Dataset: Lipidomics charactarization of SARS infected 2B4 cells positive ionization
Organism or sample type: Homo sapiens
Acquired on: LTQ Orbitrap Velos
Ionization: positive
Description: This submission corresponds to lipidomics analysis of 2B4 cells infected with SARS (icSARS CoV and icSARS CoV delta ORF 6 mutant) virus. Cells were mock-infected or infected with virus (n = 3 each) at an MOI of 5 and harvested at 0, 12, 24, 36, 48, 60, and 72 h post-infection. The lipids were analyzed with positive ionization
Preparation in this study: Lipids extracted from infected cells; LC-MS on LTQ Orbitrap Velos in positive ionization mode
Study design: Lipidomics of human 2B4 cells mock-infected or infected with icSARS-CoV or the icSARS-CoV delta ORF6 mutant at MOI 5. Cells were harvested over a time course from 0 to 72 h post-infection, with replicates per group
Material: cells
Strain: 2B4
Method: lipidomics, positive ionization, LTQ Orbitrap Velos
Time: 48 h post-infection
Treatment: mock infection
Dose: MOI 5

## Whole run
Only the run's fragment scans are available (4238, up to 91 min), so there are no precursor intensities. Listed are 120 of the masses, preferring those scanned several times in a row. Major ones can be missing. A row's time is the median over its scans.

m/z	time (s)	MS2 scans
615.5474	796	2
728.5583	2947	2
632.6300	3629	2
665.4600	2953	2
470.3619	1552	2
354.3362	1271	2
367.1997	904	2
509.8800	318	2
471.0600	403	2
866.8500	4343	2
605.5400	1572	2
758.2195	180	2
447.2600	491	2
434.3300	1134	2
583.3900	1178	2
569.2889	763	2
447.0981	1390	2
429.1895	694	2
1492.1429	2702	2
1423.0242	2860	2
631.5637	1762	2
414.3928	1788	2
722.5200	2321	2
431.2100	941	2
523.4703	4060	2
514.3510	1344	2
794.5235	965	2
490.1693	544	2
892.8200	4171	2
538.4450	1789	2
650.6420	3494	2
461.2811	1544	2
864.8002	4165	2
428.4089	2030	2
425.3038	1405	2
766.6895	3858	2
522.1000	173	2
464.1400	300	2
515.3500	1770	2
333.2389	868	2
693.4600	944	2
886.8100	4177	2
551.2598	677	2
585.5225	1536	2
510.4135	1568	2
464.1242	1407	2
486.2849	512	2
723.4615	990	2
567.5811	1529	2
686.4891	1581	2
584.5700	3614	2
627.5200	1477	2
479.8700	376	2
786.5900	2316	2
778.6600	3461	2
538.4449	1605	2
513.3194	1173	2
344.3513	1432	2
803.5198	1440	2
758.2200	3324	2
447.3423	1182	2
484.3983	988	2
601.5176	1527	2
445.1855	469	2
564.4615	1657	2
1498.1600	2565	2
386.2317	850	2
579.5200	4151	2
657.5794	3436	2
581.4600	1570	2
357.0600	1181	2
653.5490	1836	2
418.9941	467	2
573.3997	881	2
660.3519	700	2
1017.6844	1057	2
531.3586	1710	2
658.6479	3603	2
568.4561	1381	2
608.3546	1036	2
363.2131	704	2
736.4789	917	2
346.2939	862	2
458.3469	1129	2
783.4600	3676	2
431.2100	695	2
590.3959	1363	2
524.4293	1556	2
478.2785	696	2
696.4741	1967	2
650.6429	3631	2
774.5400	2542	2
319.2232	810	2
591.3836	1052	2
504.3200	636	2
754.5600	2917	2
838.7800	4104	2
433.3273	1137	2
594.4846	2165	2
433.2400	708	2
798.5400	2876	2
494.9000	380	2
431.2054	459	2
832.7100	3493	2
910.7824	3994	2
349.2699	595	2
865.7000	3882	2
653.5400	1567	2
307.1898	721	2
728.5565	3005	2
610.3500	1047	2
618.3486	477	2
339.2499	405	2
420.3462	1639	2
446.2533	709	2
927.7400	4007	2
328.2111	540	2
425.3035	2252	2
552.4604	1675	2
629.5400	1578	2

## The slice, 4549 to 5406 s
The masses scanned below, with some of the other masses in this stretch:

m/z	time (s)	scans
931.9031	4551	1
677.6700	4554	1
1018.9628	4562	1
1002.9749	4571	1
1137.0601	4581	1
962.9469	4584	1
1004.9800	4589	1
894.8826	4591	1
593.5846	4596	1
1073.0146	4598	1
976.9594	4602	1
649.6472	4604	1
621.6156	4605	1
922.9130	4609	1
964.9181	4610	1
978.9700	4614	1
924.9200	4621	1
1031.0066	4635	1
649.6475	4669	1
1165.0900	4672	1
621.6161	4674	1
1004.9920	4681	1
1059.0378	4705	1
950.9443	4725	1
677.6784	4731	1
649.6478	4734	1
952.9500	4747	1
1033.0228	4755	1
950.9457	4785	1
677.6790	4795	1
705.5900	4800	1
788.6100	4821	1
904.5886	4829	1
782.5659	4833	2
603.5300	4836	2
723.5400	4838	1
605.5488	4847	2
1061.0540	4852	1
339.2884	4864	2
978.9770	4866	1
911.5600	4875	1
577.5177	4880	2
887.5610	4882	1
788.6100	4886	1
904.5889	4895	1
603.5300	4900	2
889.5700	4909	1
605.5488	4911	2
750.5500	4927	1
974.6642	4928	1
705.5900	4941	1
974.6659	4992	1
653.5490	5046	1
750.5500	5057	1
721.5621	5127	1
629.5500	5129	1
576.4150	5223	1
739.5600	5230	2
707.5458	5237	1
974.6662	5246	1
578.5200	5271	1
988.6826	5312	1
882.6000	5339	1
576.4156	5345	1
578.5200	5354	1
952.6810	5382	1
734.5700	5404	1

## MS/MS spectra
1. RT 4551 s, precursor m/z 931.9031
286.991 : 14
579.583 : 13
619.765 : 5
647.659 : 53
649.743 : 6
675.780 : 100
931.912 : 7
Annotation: Tentative composition C61H119O5+. This scan alone may not settle the call.

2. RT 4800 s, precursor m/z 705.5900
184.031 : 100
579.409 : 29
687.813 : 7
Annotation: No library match. Formula candidates: C39H82N2O6P+ 0.11.

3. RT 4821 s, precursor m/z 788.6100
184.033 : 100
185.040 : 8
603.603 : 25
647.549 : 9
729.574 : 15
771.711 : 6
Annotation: Tentative composition C44H87NO8P+. This scan alone may not settle the call.

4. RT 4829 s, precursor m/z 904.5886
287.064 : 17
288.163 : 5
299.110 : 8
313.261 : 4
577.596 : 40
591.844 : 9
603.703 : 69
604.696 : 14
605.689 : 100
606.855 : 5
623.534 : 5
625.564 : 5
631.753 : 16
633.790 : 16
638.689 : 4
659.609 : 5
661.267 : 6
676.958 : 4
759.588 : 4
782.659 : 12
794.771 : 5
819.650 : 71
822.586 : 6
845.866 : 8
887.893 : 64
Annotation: Assigned ions: 822.586 C43H85NO11P+, 759.588 C43H84O8P+. Tentative composition C47H87NO13P+. Much of the strong signal is not assigned to this ion.

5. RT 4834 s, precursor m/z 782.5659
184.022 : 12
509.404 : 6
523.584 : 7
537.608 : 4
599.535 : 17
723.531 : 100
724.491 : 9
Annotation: Likely the lipid PC 34:1 (C42H82NO8P, [M+Na]+). This scan alone may not settle the call.

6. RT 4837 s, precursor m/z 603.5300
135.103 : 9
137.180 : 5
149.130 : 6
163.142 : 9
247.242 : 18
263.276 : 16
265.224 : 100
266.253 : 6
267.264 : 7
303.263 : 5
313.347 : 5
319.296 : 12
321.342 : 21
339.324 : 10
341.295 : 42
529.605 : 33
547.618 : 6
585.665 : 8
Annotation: Tentative composition C39H71O4+. This scan alone may not settle the call. Much of the strong signal is not assigned to this ion.

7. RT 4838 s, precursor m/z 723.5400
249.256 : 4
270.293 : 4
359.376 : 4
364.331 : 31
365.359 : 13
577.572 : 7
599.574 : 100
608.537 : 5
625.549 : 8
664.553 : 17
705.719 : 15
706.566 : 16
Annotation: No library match. Formula candidates: C39H77N2NaO6P+ 0.15.

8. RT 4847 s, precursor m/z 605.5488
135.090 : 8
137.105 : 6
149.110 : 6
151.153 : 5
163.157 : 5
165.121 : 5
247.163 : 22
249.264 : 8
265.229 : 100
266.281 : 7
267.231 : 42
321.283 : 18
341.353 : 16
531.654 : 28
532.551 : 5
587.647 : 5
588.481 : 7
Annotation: Ion formula C39H73O4+; adduct and structure open. This scan alone may not settle the call.

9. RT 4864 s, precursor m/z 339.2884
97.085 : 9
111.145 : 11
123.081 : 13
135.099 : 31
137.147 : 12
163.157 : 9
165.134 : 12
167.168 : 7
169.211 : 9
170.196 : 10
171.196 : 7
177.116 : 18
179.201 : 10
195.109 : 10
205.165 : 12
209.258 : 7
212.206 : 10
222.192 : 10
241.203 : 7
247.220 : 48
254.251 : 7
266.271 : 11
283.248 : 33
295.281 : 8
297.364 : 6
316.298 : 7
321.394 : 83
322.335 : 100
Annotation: Tentative composition C21H39O3+. This scan alone may not settle the call. Much of the strong signal is not assigned to this ion.

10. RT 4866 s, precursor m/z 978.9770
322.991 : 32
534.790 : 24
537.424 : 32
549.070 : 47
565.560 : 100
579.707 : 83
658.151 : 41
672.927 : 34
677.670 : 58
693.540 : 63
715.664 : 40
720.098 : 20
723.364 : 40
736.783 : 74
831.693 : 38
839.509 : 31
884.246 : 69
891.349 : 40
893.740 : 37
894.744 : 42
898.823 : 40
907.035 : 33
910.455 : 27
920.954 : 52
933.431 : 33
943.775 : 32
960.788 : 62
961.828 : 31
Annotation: Tentative composition C63H128NO5+.

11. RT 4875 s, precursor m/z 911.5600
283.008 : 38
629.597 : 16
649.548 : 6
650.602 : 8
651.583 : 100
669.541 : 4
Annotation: Likely the lipid PI 38:3 (C47H85O13P, [M+Na]+). This scan alone may not settle the call.

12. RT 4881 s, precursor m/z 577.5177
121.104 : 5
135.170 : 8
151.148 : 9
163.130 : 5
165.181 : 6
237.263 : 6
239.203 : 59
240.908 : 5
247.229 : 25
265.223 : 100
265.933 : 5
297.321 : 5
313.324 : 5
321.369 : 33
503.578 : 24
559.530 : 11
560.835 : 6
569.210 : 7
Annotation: Ion formula C37H69O4+; adduct and structure open. This scan alone may not settle the call. Much of the strong signal is not assigned to this ion.

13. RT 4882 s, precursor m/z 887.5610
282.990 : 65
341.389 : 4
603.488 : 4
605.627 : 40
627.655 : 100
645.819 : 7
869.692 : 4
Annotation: Tentative composition C45H85NaO13P+. This scan alone may not settle the call.

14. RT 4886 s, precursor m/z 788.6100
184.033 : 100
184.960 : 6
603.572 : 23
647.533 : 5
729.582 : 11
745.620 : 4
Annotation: Tentative composition C44H87NO8P+. This scan alone may not settle the call.

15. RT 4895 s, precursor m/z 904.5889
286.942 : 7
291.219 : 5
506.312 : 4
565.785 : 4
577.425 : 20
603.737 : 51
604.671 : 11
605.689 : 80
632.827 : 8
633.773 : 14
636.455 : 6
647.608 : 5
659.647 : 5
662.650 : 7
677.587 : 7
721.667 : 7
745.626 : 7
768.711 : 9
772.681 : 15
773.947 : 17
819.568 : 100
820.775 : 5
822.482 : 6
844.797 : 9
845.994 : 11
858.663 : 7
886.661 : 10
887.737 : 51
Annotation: Tentative composition C47H87NO13P+.

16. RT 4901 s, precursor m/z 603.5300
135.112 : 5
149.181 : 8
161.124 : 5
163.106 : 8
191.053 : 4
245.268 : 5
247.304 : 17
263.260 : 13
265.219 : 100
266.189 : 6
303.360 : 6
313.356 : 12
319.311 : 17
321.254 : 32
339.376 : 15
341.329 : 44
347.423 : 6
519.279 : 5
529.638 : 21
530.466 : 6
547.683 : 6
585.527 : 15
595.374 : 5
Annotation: Tentative composition C39H71O4+. This scan alone may not settle the call. Much of the strong signal is not assigned to this ion.

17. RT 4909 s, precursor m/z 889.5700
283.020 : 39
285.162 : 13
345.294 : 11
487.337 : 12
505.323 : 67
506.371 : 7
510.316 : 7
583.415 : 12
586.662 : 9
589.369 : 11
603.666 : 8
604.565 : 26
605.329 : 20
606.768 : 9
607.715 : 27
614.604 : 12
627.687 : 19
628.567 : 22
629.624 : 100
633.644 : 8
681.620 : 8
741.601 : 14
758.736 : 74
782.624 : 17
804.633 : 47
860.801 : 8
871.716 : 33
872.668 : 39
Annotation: Tentative composition C47H84O13P+. The selected precursor is its M+2 isotope peak.

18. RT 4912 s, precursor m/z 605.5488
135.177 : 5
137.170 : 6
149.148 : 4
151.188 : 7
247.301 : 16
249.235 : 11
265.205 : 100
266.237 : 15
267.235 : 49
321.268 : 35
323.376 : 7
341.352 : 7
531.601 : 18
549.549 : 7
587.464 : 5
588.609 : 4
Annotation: Tentative composition C39H73O4+. This scan alone may not settle the call. Much of the strong signal is not assigned to this ion.

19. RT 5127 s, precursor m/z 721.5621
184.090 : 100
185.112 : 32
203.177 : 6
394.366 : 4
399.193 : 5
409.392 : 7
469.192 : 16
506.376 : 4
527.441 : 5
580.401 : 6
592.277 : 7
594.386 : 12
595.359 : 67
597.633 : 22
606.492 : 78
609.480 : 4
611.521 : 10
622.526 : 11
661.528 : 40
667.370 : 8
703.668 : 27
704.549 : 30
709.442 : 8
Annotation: Tentative composition C42H78N2O5P+. This scan alone may not settle the call.

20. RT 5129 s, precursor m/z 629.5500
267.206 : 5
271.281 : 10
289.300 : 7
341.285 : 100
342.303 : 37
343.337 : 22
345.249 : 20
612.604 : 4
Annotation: Tentative composition C41H73O4+.

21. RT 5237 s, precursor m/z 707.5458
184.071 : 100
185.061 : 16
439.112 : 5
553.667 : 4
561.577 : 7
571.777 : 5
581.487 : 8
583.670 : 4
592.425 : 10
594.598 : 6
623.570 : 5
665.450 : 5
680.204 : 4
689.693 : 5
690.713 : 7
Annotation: Tentative composition C41H76N2O5P+. Much of the strong signal is not assigned to this ion.

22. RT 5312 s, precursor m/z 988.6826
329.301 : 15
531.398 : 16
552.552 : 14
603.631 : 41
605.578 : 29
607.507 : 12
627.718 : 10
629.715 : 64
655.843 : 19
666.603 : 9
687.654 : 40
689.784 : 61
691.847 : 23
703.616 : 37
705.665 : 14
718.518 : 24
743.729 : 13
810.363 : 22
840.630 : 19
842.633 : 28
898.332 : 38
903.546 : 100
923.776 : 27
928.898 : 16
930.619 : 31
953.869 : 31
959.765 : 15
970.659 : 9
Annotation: Assigned product ions: 840.630 C44H91NO11P+, 743.729 C50H95O3+, 703.616 C45H84O3P+, 607.507 C34H72O6P+. Tentative composition C53H99NO13P+.

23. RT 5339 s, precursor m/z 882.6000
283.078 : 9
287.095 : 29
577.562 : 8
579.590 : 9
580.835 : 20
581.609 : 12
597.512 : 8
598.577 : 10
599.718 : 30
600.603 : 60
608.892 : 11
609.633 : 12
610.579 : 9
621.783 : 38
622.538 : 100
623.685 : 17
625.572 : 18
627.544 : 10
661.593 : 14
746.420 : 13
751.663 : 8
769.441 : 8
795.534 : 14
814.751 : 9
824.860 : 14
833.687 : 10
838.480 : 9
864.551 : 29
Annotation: Tentative composition C45H89NO13P+. Another ion of the same compound would help confirm this.

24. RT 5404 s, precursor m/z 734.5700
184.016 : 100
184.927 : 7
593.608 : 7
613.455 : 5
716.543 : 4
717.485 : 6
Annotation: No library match. Formula candidates: C40H81NO8P+ 0.13.

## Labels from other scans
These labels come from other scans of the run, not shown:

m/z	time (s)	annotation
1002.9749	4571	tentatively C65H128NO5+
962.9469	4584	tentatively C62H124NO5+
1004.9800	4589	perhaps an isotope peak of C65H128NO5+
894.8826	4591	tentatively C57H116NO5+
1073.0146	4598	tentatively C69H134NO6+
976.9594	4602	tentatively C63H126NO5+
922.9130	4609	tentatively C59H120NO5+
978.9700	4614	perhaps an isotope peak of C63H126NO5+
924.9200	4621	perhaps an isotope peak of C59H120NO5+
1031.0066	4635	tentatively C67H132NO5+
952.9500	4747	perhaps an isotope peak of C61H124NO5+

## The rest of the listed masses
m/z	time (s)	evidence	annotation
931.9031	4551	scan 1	tentatively C61H119O5+
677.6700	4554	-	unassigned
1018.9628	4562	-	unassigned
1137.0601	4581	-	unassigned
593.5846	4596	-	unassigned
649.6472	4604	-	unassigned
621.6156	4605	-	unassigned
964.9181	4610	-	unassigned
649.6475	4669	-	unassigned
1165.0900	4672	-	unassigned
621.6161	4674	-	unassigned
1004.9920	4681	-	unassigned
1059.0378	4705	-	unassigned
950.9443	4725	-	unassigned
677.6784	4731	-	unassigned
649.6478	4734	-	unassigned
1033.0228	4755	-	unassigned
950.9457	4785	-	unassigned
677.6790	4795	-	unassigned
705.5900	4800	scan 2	unassigned
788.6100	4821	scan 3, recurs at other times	tentatively C44H87NO8P+ (perhaps background, or a peak's tail)
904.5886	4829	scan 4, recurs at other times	tentatively C47H87NO13P+ (the spectrum may be mixed) (perhaps background, or a peak's tail)
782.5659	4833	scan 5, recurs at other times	likely PC 34:1, C42H82NO8P [M+Na]+ (perhaps background, or a peak's tail)
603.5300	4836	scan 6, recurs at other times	tentatively C39H71O4+ (the spectrum may be mixed) (perhaps background, or a peak's tail)
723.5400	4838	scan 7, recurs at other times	unassigned (perhaps background, or a peak's tail)
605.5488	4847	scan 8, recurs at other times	probably C39H73O4+ (perhaps background, or a peak's tail)
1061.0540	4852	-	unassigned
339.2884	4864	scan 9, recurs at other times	tentatively C21H39O3+ (the spectrum may be mixed) (perhaps background, or a peak's tail)
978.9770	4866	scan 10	tentatively C63H128NO5+
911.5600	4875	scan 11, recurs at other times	likely PI 38:3, C47H85O13P [M+Na]+ (perhaps background, or a peak's tail)
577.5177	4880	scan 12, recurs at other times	probably C37H69O4+ (the spectrum may be mixed) (perhaps background, or a peak's tail)
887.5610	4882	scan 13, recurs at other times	tentatively C45H85NaO13P+ (perhaps background, or a peak's tail)
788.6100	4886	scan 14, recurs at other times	tentatively C44H87NO8P+ (perhaps background, or a peak's tail)
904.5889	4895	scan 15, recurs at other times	tentatively C47H87NO13P+ (perhaps background, or a peak's tail)
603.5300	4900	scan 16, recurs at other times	tentatively C39H71O4+ (the spectrum may be mixed) (perhaps background, or a peak's tail)
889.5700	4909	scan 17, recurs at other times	perhaps an isotope peak of C47H84O13P+ (perhaps background, or a peak's tail)
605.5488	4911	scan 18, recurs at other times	tentatively C39H73O4+ (the spectrum may be mixed) (perhaps background, or a peak's tail)
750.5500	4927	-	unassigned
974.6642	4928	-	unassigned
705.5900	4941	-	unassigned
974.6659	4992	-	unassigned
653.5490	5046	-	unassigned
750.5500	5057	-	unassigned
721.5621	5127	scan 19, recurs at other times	tentatively C42H78N2O5P+ (perhaps background, or a peak's tail)
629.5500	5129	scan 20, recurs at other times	tentatively C41H73O4+ (perhaps background, or a peak's tail)
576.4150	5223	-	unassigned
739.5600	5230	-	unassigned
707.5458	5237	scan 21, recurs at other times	tentatively C41H76N2O5P+ (the spectrum may be mixed) (perhaps background, or a peak's tail)
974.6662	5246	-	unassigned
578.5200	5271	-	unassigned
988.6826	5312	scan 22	tentatively C53H99NO13P+
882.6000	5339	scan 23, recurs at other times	tentatively C45H89NO13P+ (perhaps background, or a peak's tail)
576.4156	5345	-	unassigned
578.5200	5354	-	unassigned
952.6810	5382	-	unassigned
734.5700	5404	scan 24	unassigned